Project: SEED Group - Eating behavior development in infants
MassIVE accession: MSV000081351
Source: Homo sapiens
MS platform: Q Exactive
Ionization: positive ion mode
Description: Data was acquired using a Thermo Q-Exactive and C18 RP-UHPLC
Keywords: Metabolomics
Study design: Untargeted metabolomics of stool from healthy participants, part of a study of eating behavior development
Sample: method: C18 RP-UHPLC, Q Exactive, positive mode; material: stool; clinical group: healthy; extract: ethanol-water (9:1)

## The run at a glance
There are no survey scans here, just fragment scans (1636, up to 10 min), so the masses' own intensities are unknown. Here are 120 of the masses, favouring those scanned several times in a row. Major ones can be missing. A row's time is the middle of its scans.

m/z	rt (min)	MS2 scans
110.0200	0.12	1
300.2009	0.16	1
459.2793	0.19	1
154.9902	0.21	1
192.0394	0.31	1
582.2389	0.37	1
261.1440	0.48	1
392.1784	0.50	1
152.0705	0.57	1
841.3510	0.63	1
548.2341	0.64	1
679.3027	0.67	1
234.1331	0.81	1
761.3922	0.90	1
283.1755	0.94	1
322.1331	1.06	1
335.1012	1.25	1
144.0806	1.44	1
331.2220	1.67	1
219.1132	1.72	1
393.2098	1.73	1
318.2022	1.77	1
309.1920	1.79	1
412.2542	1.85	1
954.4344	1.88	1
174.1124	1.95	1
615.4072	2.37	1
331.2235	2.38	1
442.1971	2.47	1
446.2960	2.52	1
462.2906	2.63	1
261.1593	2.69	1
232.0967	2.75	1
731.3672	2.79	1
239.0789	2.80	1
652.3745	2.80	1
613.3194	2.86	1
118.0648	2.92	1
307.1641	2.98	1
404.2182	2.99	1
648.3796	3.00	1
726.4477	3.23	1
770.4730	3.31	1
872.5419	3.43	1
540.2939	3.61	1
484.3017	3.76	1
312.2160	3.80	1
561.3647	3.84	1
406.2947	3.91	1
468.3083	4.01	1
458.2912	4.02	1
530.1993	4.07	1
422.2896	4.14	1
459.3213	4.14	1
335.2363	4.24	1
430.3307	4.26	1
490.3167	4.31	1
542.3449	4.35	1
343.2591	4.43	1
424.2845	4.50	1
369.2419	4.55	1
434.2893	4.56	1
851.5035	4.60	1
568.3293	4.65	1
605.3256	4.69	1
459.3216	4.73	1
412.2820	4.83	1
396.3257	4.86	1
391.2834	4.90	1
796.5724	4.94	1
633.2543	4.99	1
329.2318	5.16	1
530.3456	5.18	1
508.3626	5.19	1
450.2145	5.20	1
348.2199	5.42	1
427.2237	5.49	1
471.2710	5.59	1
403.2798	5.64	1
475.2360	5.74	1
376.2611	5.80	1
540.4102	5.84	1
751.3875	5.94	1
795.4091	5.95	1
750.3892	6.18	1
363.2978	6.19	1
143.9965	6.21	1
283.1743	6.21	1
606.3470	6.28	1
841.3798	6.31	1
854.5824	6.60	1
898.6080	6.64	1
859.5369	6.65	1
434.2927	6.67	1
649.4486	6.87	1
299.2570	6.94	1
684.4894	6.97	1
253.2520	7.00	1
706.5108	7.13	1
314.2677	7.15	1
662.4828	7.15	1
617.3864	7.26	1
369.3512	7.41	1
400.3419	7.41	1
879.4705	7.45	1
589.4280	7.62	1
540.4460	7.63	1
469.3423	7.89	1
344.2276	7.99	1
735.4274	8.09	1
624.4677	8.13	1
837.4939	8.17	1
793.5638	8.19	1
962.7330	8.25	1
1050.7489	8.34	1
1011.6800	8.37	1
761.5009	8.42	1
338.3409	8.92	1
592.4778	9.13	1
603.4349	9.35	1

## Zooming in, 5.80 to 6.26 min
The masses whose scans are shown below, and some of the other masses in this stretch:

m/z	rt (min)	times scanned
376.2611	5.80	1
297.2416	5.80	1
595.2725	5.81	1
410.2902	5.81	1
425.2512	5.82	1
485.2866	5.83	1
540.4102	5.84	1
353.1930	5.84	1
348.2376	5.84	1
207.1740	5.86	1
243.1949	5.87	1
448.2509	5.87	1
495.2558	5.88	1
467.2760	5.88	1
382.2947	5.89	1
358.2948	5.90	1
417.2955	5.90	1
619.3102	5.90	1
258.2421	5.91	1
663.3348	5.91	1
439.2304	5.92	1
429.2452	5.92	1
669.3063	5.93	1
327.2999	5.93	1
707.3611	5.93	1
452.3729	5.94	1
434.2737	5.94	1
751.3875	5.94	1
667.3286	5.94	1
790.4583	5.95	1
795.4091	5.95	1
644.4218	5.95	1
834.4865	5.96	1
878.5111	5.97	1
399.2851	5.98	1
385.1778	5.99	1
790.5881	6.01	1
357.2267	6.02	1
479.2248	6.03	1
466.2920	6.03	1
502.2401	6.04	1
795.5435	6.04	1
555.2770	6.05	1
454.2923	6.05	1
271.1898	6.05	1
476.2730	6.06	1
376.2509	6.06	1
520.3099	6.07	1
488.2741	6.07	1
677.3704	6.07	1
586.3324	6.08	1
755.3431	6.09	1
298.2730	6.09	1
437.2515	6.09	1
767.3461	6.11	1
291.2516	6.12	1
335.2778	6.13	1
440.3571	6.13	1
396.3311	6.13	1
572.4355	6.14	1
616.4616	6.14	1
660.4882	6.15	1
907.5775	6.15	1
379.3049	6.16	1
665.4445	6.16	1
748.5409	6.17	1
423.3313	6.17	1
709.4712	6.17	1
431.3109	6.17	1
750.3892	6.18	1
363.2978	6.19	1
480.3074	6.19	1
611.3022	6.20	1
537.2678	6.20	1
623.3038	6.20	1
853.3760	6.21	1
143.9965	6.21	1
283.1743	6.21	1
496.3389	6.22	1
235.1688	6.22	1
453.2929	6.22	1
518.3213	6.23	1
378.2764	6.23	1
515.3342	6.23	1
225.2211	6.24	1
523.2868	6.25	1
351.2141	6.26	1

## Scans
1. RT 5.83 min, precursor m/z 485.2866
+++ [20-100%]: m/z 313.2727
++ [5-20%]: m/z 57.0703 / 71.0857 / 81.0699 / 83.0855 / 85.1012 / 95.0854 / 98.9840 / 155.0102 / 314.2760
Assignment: [M+H]+ of C22H45O9P. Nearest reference: LPG 16:0; the fit is partial. The spectrum gives chain length, not branching or attachment site.
Peaks: 155.0102 C3H8O5P+; 313.2727 C19H37O3+

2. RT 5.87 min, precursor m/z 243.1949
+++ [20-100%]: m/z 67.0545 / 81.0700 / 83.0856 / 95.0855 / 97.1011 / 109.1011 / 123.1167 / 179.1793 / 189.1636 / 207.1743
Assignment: Ion C14H27O3+, likely [M+H]+ of C14H26O3; structure open. Estimated probability 0.91.
Peaks: 67.0545 C5H7+; 81.0700 C6H9+; 83.0856 C6H11+; 95.0855 C7H11+; 97.1011 C7H13+; 109.1011 C8H13+; 123.1167 C9H15+; 179.1793 C13H23+; 189.1636 C14H21+; 207.1743 C14H23O+
Candidates for C14H26O3 [M+H]+, with the chance of each: 13-keto myristic acid, CC(=O)CCCCCCCCCCCC(=O)O 0.12; none of these 0.88

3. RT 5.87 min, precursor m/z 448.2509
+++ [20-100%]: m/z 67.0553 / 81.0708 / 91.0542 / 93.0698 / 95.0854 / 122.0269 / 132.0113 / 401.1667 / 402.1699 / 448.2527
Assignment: Small ions: 95.0854 C7H11+, 93.0698 C7H9+, 91.0542 C7H7+. Possible markers: 91.0542 (benzyl or tropylium). Formula: undetermined. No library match.

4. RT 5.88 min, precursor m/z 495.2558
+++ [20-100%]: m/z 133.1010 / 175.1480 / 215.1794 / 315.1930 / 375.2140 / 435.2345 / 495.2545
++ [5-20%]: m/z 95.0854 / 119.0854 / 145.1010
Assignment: Ion C24H40NaO9+, likely [M+Na]+ of C24H40O9; structure open. Estimated probability 0.77.
Peaks: 95.0854 C7H11+; 119.0854 C9H11+; 145.1010 C11H13+; 175.1480 C13H19+; 215.1794 C16H23+; 315.1930 C18H28NaO3+; 375.2140 C20H32NaO5+; 435.2345 C22H36NaO7+; 495.2545 precursor

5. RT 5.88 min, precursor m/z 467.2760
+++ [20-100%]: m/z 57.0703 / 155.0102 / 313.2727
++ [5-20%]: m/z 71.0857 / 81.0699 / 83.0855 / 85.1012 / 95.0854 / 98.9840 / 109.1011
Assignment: Elutes with scan 1, and together they fit one molecule, C22H45O9P, as [M+H]+ there and [M+H-H2O]+ here. The ion is then C22H44O8P+.
Peaks: 57.0703 C4H9+; 71.0857 C5H11+; 81.0699 C6H9+; 83.0855 C6H11+; 85.1012 C6H13+; 95.0854 C7H11+; 98.9840 H4O4P+; 109.1011 C8H13+; 155.0102 C3H8O5P+; 313.2727 C19H37O3+

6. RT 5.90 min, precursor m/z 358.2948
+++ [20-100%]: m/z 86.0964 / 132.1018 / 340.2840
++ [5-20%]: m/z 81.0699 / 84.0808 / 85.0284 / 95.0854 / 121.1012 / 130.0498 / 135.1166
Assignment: The ion is C20H40NO4+. Estimated probability 1.00. Likely class: Carboxylic acids and derivatives.
Peaks: 81.0699 C6H9+; 84.0808 C5H10N+; 85.0284 C4H5O2+; 86.0964 C5H12N+; 95.0854 C7H11+; 121.1012 C9H13+; 130.0498 C5H8NO3+; 132.1018 C6H14NO2+; 135.1166 C10H15+; 340.2840 C20H38NO3+

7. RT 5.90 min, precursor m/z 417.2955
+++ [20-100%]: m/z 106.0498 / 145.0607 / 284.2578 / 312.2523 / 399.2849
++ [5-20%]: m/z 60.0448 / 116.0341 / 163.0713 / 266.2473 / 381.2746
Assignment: Ion C21H41N2O6+, likely [M+H]+ of C21H40N2O6; structure open. Estimated probability 1.00.
Peaks: 60.0448 C2H6NO+; 106.0498 C3H8NO3+; 116.0341 C4H6NO3+; 145.0607 C5H9N2O3+; 163.0713 C5H11N2O4+; 266.2473 C17H32NO+; 284.2578 C17H34NO2+; 312.2523 C18H34NO3+; 381.2746 C21H37N2O4+; 399.2849 C21H39N2O5+
Candidates for C21H40N2O6 [M+H]+, with the chance of each: CCCCCCCCCCCCCC(O)CC(=O)NCC(=O)NC(CO)C(=O)O (in silico) 0.15; CC(C)CCCCCCCCCCC(O)CC(=O)NCC(=O)NC(CO)C(=O)O (in silico) 0.06; none of these 0.79

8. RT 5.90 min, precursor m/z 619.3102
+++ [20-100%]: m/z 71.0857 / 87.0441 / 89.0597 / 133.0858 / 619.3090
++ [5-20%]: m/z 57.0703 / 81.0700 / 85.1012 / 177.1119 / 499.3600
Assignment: Small ions: 89.0597 C4H9O2+, 87.0441 C4H7O2+, 85.1012 C6H13+, 81.0700 C6H9+, 71.0857 C5H11+, 57.0703 C4H9+. Possible markers: 89.0597 (polyethylene glycol unit). Formula: undetermined. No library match.

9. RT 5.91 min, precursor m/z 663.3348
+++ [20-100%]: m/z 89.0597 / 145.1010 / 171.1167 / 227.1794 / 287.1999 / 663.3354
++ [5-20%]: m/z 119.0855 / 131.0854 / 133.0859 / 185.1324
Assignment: Small ions: 171.1167 C13H15+, 145.1010 C11H13+, 131.0854 C10H11+, 119.0855 C9H11+, 89.0597 C4H9O2+. Possible markers: 89.0597 (polyethylene glycol unit). Formula candidates: C35H51O12+, score 0.26; C33H52NaO12+, score 0.10. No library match.

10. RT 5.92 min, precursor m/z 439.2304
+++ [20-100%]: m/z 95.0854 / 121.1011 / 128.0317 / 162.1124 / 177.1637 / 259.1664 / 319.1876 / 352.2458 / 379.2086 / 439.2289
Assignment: Ion C21H36NaO8+, likely [M+Na]+ of C21H36O8; structure open. Estimated probability 0.94.
Peaks: 95.0854 C7H11+; 121.1011 C9H13+; 177.1637 C13H21+; 259.1664 C15H24NaO2+; 319.1876 C17H28NaO4+; 379.2086 C19H32NaO6+; 439.2289 precursor

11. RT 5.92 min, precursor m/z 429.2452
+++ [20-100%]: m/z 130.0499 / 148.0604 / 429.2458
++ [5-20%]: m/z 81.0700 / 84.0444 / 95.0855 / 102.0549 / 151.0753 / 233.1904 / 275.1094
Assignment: The ion is C20H38NaO8+. This scan alone may not settle the call. Estimated probability 0.97.
Peaks: 81.0700 C6H9+; 95.0855 C7H11+; 151.0753 C9H11O2+; 233.1904 C16H25O+; 275.1094 C10H20NaO7+; 429.2458 precursor

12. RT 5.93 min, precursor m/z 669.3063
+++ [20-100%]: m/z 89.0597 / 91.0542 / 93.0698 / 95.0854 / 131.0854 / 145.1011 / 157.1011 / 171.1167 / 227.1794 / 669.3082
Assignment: Small ions: 171.1167 C13H15+, 157.1011 C12H13+, 145.1011 C11H13+, 131.0854 C10H11+, 95.0854 C7H11+, 93.0698 C7H9+, 91.0542 C7H7+, 89.0597 C4H9O2+. Possible markers: 91.0542 (benzyl or tropylium), 89.0597 (polyethylene glycol unit). Formula candidates: C28H49N2O16+, score 0.44; C40H45O9+, score 0.16. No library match.

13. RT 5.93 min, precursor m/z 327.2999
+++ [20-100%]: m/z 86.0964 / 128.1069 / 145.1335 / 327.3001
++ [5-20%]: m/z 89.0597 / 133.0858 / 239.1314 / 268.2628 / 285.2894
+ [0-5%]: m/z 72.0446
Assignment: Ion C19H39N2O2+, likely [M+H]+ of C19H38N2O2; structure open. Estimated probability 0.98. Likely class: Carboximidic acids and derivatives.
Peaks: 72.0446 C3H6NO+; 86.0964 C5H12N+; 128.1069 C7H14NO+; 145.1335 C7H17N2O+; 268.2628 C17H34NO+; 285.2894 C17H37N2O+; 327.3001 precursor
Candidates for C19H38N2O2 [M+H]+, with the chance of each: CCCCCCCCCCCC(=O)NCCCCCNC(C)=O (in silico) 0.20; none of these 0.80

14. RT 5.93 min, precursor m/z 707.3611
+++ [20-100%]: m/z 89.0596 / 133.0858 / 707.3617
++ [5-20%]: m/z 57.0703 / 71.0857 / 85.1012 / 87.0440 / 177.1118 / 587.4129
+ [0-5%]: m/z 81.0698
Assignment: Small ions: 89.0596 C4H9O2+, 87.0440 C4H7O2+, 85.1012 C6H13+, 81.0698 C6H9+, 71.0857 C5H11+, 57.0703 C4H9+. Possible markers: 89.0596 (polyethylene glycol unit). Formula: undetermined. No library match.

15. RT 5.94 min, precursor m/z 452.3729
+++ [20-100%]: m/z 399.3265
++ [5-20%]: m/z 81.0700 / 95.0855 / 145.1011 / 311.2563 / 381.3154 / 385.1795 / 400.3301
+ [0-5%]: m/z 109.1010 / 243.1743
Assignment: Ion C27H50NO4+, likely [M+NH4]+ of C27H46O4; structure open. Estimated probability 0.95. Likely class: Steroids and steroid derivatives.
Peaks: 81.0700 C6H9+; 95.0855 C7H11+; 109.1010 C8H13+; 145.1011 C11H13+; 243.1743 C17H23O+; 381.3154 C27H41O+; 399.3265 C27H43O2+

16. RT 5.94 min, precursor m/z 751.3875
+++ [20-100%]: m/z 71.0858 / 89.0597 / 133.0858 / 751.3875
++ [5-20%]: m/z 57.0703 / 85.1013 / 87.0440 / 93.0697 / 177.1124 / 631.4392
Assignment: Formula candidates: C39H59O14+, score 0.65; C37H60NaO14+, score 0.14. Top candidate: [M+H]+ of C39H58O14. Under C39H59O14+: assigned product ions: 177.1124 C8H17O4+, 93.0697 C7H9+, 89.0597 C4H9O2+, 87.0440 C4H7O2+, 85.1013 C6H13+, 71.0858 C5H11+, 57.0703 C4H9+. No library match.

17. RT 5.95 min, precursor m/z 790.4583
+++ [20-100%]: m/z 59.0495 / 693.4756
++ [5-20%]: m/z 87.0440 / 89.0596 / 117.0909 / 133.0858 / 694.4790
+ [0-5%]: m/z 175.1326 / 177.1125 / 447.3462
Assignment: Small ions: 117.0909 C6H13O2+, 89.0596 C4H9O2+, 87.0440 C4H7O2+, 59.0495 C3H7O+. Possible markers: 89.0596 (polyethylene glycol unit). Formula: undetermined. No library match.

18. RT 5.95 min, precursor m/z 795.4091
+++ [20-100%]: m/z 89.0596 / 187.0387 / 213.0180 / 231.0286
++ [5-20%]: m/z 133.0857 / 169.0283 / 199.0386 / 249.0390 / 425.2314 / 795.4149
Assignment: Small ions: 89.0596 C4H9O2+. Possible markers: 89.0596 (polyethylene glycol unit). Formula: undetermined. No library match.

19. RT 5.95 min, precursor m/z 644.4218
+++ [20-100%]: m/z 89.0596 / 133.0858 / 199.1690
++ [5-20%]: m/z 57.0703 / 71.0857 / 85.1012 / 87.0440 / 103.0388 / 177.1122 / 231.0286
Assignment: [M+NH4]+ of C30H58O13, probably CCCCCCCCCC(=O)OCCOCCOCCOCCOCCOCCOCCOCCOCCOCC(=O)O. Estimated probability 0.73. Likely class: Carboxylic acids and derivatives.
Peaks: 57.0703 C4H9+ (piece *CCCC); 71.0857 C5H11+ (piece *CCCCC); 85.1012 C6H13+ (piece *CCCCCC); 87.0440 C4H7O2+; 89.0596 C4H9O2+; 103.0388 C4H7O3+ (piece *CCOCC(=O)O); 177.1122 C8H17O4+; 199.1690 C12H23O2+ (piece *CCOC(=O)CCCCCCCCC); 231.0286 C12H7O5+
Candidates for C30H58O13 [M+NH4]+, with the chance of each: CCCCCCCCCC(=O)OCCOCCOCCOCCOCCOCCOCCOCCOCCOCC(=O)O 0.73; none of these 0.27

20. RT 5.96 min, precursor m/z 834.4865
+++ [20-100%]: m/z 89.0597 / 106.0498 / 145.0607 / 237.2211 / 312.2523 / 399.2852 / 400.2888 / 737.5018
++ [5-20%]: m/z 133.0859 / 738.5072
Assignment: Small ions: 145.0607 C5H9N2O3+, 106.0498 C3H8NO3+, 89.0597 C4H9O2+. Possible markers: 89.0597 (polyethylene glycol unit). Formula: undetermined. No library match.

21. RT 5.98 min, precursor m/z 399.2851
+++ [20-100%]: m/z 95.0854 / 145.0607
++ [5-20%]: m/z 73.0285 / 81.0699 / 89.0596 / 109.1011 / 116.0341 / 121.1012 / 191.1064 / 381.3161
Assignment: Ion formula probably C21H39N2O5+. This ion alone may not settle the call. Estimated probability 0.88.
Peaks: 73.0285 C3H5O2+; 81.0699 C6H9+; 95.0854 C7H11+; 109.1011 C8H13+; 116.0341 C4H6NO3+; 121.1012 C9H13+; 145.0607 C5H9N2O3+; 191.1064 C12H15O2+

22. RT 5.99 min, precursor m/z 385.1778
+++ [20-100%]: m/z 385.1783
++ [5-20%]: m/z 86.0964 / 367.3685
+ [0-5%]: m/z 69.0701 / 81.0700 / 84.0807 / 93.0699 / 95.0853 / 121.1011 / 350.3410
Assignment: Small ions: 121.1011 C9H13+, 95.0853 C7H11+, 93.0699 C7H9+, 86.0964 C5H12N+, 84.0807 C5H10N+, 81.0700 C6H9+, 69.0701 C5H9+. Possible markers: 86.0964 (leucine or isoleucine immonium), 84.0807 (lysine or pipecolate immonium). Formula: undetermined. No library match.

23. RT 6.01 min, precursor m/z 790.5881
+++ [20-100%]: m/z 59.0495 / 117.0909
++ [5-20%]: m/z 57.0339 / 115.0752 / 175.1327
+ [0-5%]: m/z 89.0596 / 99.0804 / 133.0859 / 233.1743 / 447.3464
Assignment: [M+NH4]+ of C39H80O14, probably CC(O)COC(C)COC(C)COC(C)COC(C)COC(C)COC(C)COC(C)COC(C)COC(C)COC(C)COC(C)COC(C)CO. Estimated probability 0.77. Likely class: Organooxygen compounds.
Peaks: 57.0339 C3H5O+; 59.0495 C3H7O+; 89.0596 C4H9O2+ (piece *COC(C)CO); 115.0752 C6H11O2+; 117.0909 C6H13O2+; 175.1327 C9H19O3+
Candidates for C39H80O14 [M+NH4]+, with the chance of each: CC(O)COC(C)COC(C)COC(C)COC(C)COC(C)COC(C)COC(C)COC(C)COC(C)COC(C)COC(C)COC(C)CO 0.77; none of these 0.23

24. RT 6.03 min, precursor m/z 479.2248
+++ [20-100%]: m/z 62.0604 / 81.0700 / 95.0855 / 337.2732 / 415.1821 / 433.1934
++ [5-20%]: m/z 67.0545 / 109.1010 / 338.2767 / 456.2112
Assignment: Small ions: 109.1010 C8H13+, 95.0855 C7H11+, 81.0700 C6H9+, 67.0545 C5H7+, 62.0604 C2H8NO+. Formula: undetermined. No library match.

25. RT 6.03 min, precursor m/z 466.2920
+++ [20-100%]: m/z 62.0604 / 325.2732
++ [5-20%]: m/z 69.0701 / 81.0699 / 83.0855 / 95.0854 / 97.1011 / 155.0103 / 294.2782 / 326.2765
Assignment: Lipid: LPE 17:1 (C22H44NO7P, [M+H]+).
Peaks: 62.0604 C2H8NO+; 69.0701 C5H9+; 81.0699 C6H9+; 83.0855 C6H11+; 95.0854 C7H11+; 97.1011 C7H13+; 155.0103 C3H8O5P+; 294.2782 C19H36NO+; 325.2732 C20H37O3+

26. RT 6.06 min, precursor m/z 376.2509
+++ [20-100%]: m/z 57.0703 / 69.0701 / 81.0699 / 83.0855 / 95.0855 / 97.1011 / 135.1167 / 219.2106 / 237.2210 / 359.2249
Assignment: Ion C19H38NO4S+, likely [M+H]+ of C19H37NO4S; structure open. Estimated probability 0.93.
Peaks: 57.0703 C4H9+; 69.0701 C5H9+; 81.0699 C6H9+; 83.0855 C6H11+; 95.0855 C7H11+; 97.1011 C7H13+; 135.1167 C10H15+; 219.2106 C16H27+; 237.2210 C16H29O+; 359.2249 C19H35O4S+

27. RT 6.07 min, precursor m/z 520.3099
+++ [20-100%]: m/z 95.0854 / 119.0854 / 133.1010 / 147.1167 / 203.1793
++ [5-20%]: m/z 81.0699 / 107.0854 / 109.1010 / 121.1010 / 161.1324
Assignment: Formula C25H42O10 ([M+NH4]+), rings plus double bonds: 5. No structure assigned.
Peaks: 81.0699 C6H9+; 95.0854 C7H11+; 107.0854 C8H11+; 109.1010 C8H13+; 119.0854 C9H11+; 121.1010 C9H13+; 147.1167 C11H15+; 161.1324 C12H17+; 203.1793 C15H23+

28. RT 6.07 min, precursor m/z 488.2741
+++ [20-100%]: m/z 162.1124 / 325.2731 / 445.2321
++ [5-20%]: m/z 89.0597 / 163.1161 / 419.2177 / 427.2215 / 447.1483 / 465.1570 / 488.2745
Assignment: Comes out with scan 25, and together they fit one molecule, C22H44NO7P, as [M+H]+ there and [M+Na]+ here. A weak lead: LPE 17:1, C22H44NO7P, [M+Na]+. Estimated probability 0.55.
Peaks: 89.0597 C4H9O2+; 162.1124 C7H16NO3+; 325.2731 C20H37O3+; 427.2215 C20H37NaO6P+; 445.2321 C20H39NaO7P+; 488.2745 precursor

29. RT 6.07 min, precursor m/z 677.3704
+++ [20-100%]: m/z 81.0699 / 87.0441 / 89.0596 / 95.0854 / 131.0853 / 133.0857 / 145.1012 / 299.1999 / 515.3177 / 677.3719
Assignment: Losses from the precursor: C6H10O5 to 515.3177. Small ions: 145.1012 C11H13+, 131.0853 C10H11+, 95.0854 C7H11+, 89.0596 C4H9O2+, 87.0441 C4H7O2+, 81.0699 C6H9+. Possible markers: 89.0596 (polyethylene glycol unit). Formula candidates: C31H58NaO14+, score 0.11. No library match.

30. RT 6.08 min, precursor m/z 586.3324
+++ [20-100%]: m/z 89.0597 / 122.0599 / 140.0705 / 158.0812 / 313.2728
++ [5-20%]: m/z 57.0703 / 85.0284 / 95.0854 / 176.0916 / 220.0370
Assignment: Ion formula probably C26H53NO11P+. Estimated probability 0.72.
Peaks: 57.0703 C4H9+; 85.0284 C4H5O2+; 89.0597 C4H9O2+; 95.0854 C7H11+; 122.0599 C7H8NO+; 140.0705 C7H10NO2+; 158.0812 C7H12NO3+; 176.0916 C7H14NO4+; 220.0370 C7H11NO5P+; 313.2728 C19H37O3+

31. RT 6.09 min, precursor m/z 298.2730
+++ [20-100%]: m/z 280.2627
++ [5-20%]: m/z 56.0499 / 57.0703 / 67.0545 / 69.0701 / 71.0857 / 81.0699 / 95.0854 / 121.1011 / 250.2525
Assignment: A weak lead: SPB 18:2;O2, C18H35NO2, [M+H]+. Estimated probability 0.56.
Peaks: 56.0499 C3H6N+; 57.0703 C4H9+; 67.0545 C5H7+; 69.0701 C5H9+; 71.0857 C5H11+; 81.0699 C6H9+; 95.0854 C7H11+; 121.1011 C9H13+; 250.2525 C17H32N+; 280.2627 C18H34NO+

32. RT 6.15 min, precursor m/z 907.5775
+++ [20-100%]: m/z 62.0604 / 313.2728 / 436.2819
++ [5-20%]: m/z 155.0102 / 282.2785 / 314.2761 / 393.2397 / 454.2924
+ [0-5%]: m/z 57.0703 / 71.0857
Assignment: The ion is C42H89N2O14P2+. Estimated probability 0.99.
Peaks: 62.0604 C2H8NO+; 155.0102 C3H8O5P+; 282.2785 C18H36NO+; 313.2728 C19H37O3+; 436.2819 C21H43NO6P+; 454.2924 C21H45NO7P+

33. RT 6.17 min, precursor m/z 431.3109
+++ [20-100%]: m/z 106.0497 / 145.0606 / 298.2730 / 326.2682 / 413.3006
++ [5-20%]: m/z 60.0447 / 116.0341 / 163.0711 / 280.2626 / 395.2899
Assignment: Ion C22H43N2O6+, likely [M+H]+ of C22H42N2O6; structure open. Estimated probability 0.99. Likely class: Carboxylic acids and derivatives.
Peaks: 60.0447 C2H6NO+; 106.0497 C3H8NO3+; 116.0341 C4H6NO3+; 145.0606 C5H9N2O3+; 163.0711 C5H11N2O4+; 280.2626 C18H34NO+; 298.2730 C18H36NO2+; 326.2682 C19H36NO3+; 395.2899 C22H39N2O4+; 413.3006 C22H41N2O5+

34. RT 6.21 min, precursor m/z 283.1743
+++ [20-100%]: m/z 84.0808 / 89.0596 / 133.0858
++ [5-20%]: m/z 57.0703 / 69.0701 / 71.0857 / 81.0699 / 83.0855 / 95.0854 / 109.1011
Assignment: Small ions: 109.1011 C8H13+, 95.0854 C7H11+, 89.0596 C4H9O2+, 84.0808 C5H10N+, 83.0855 C6H11+, 81.0699 C6H9+, 71.0857 C5H11+, 69.0701 C5H9+, 57.0703 C4H9+. Possible markers: 89.0596 (polyethylene glycol unit), 84.0808 (lysine or pipecolate immonium). Formula: undetermined. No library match.

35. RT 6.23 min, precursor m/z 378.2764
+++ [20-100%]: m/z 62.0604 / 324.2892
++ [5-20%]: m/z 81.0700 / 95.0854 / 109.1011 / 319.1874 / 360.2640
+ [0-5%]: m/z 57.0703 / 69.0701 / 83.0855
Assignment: Ion formula probably C20H41ClNO3+. Estimated probability 0.58.
Peaks: 57.0703 C4H9+; 62.0604 C2H8NO+; 69.0701 C5H9+; 81.0700 C6H9+; 83.0855 C6H11+; 95.0854 C7H11+; 109.1011 C8H13+; 324.2892 C20H38NO2+
Candidates for C20H40ClNO3 [M+H]+, with the chance of each: CCCCCCCCC(O)C(Cl)CCCCCCCC(=O)NCCO (in silico) 0.06; CCCCCCCCC(Cl)C(O)CCCCCCCC(=O)NCCO (in silico) 0.05; CCCCCCC(O)C(Cl)CCCCCCCCCC(=O)NCCO (in silico) 0.04; none of these 0.85

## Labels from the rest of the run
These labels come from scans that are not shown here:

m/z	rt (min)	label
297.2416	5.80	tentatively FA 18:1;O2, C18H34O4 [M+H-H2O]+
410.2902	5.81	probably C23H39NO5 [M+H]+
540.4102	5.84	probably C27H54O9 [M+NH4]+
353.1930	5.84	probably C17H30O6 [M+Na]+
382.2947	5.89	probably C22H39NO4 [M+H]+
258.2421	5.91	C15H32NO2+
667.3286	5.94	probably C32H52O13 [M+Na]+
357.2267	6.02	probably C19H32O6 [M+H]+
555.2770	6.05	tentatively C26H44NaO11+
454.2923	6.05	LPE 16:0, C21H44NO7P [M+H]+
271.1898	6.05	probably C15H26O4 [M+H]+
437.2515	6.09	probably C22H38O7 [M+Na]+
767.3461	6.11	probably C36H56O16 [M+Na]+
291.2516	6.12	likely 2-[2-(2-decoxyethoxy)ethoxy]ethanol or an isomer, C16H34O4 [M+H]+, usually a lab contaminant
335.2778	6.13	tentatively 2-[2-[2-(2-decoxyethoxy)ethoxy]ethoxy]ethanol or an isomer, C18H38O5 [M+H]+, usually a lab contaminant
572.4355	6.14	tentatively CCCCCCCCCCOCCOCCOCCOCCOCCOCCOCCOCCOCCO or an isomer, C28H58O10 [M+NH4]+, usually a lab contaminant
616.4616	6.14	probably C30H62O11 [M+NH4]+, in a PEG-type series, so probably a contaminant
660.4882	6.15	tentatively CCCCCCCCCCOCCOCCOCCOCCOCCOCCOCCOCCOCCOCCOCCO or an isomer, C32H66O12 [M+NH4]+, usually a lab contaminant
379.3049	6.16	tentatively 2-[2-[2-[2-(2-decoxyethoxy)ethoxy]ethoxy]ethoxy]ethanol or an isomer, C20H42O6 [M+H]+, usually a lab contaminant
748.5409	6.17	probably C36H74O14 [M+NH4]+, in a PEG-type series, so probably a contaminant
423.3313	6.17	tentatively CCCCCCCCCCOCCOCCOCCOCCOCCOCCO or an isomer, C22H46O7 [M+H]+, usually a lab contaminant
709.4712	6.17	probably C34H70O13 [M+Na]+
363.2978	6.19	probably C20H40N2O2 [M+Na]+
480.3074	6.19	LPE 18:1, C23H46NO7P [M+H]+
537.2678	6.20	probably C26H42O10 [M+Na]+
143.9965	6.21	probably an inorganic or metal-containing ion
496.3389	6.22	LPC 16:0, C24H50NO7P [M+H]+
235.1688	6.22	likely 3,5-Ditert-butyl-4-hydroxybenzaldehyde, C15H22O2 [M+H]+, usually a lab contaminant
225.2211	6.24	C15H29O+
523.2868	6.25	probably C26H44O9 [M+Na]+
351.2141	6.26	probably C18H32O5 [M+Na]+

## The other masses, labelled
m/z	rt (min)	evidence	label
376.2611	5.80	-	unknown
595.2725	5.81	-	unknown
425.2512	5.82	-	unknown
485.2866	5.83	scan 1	tentatively LPG 16:0 or an isomer, C22H45O9P [M+H]+
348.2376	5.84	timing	probably [M+NH4]+ of the molecule that gives 353.1930 (C17H30O6)
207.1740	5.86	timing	probably [M+H-2H2O]+ of the molecule that gives 243.1949 (C14H26O3)
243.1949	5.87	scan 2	probably C14H26O3 [M+H]+
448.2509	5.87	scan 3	unknown
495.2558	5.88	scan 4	probably C24H40O9 [M+Na]+
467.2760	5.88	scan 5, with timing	probably [M+H-H2O]+ of the molecule that gives 485.2866 (tentatively LPG 16:0 or an isomer)
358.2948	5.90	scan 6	C20H40NO4+
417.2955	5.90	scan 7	probably C21H40N2O6 [M+H]+
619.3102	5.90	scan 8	unknown
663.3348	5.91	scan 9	unknown
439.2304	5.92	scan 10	probably C21H36O8 [M+Na]+
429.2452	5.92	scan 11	probably C20H38NaO8+
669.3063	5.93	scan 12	unknown
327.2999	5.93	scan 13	probably C19H38N2O2 [M+H]+
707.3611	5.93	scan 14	unknown
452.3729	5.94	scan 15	probably C27H46O4 [M+NH4]+
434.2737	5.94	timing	probably [M+NH4]+ of the molecule that gives 439.2304 (C21H36O8)
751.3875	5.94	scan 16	unknown
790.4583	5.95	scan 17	unknown
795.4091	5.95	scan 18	unknown
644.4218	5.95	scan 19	likely CCCCCCCCCC(=O)OCCOCCOCCOCCOCCOCCOCCOCCOCCOCC(=O)O, C30H58O13 [M+NH4]+, usually a lab contaminant
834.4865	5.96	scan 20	unknown
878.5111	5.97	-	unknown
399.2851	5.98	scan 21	tentatively C21H39N2O5+
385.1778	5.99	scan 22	unknown
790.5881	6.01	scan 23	likely CC(O)COC(C)COC(C)COC(C)COC(C)COC(C)COC(C)COC(C)COC(C)COC(C)COC(C)COC(C)COC(C)CO, C39H80O14 [M+NH4]+, usually a lab contaminant
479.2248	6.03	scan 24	unknown
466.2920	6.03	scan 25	LPE 17:1, C22H44NO7P [M+H]+
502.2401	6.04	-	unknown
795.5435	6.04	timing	probably [M+Na]+ of the molecule that gives 790.5881 (C39H80O14), usually a lab contaminant
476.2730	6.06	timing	probably [M+Na]+ of the molecule that gives 454.2923 (LPE 16:0)
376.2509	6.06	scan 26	probably C19H37NO4S [M+H]+
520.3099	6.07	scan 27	probably C25H42O10 [M+NH4]+
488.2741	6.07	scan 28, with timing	probably [M+Na]+ of the molecule that gives 466.2920 (LPE 17:1)
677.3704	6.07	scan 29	unknown
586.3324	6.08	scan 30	tentatively C26H53NO11P+
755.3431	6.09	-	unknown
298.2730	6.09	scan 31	tentatively SPB 18:2;O2, C18H35NO2 [M+H]+
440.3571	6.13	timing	probably [M+NH4]+ of the molecule that gives 423.3313 (tentatively CCCCCCCCCCOCCOCCOCCOCCOCCOCCO or an isomer), usually a lab contaminant
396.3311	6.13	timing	probably [M+NH4]+ of the molecule that gives 379.3049 (C20H42O6), usually a lab contaminant
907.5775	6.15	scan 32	C42H89N2O14P2+
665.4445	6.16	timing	probably [M+Na]+ of the molecule that gives 660.4882 (tentatively CCCCCCCCCCOCCOCCOCCOCCOCCOCCOCCOCCOCCOCCOCCO or an isomer), usually a lab contaminant
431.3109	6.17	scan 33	probably C22H42N2O6 [M+H]+
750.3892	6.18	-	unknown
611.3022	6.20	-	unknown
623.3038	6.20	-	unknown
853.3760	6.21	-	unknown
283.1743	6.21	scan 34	unknown
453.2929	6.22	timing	probably [M+Na]+ of the molecule that gives 431.3109 (C22H42N2O6)
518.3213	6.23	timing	probably [M+Na]+ of the molecule that gives 496.3389 (LPC 16:0)
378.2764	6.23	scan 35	tentatively C20H41ClNO3+
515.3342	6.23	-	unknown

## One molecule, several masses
- At 5.83 min, 2 masses probably come from one molecule, tentatively LPG 16:0 or an isomer (C22H45O9P): 485.2866 [M+H]+ and 467.2760 [M+H-H2O]+.
- At 5.84 min, 2 masses probably come from one molecule, C17H30O6: 353.1930 [M+Na]+ and 348.2376 [M+NH4]+.
- At 5.87 min, 2 masses probably come from one molecule, C14H26O3: 243.1949 [M+H]+ and 207.1740 [M+H-2H2O]+.
- At 5.92 min, 2 masses probably come from one molecule, C21H36O8: 439.2304 [M+Na]+ and 434.2737 [M+NH4]+.
- At 6.01 min, 2 masses probably come from one molecule, likely CC(O)COC(C)COC(C)COC(C)COC(C)COC(C)COC(C)COC(C)COC(C)COC(C)COC(C)COC(C)COC(C)CO (C39H80O14), usually a lab contaminant: 790.5881 [M+NH4]+ and 795.5435 [M+Na]+.
- At 6.03 min, 2 masses probably come from one molecule, LPE 17:1 (C22H44NO7P): 466.2920 [M+H]+ and 488.2741 [M+Na]+.
- At 6.05 min, 2 masses probably come from one molecule, LPE 16:0 (C21H44NO7P): 454.2923 [M+H]+ and 476.2730 [M+Na]+.
- At 6.15 min, 2 masses probably come from one molecule, tentatively CCCCCCCCCCOCCOCCOCCOCCOCCOCCOCCOCCOCCOCCOCCO or an isomer (C32H66O12), usually a lab contaminant: 660.4882 [M+NH4]+ and 665.4445 [M+Na]+.
- At 6.16 min, 2 masses probably come from one molecule, tentatively 2-[2-[2-[2-(2-decoxyethoxy)ethoxy]ethoxy]ethoxy]ethanol or an isomer (C20H42O6), usually a lab contaminant: 379.3049 [M+H]+ and 396.3311 [M+NH4]+.
- At 6.17 min, 2 masses probably come from one molecule, tentatively CCCCCCCCCCOCCOCCOCCOCCOCCOCCO or an isomer (C22H46O7), usually a lab contaminant: 423.3313 [M+H]+ and 440.3571 [M+NH4]+.
- At 6.17 min, 2 masses probably come from one molecule, C22H42N2O6: 431.3109 [M+H]+ and 453.2929 [M+Na]+.
- At 6.22 min, 2 masses probably come from one molecule, LPC 16:0 (C24H50NO7P): 496.3389 [M+H]+ and 518.3213 [M+Na]+.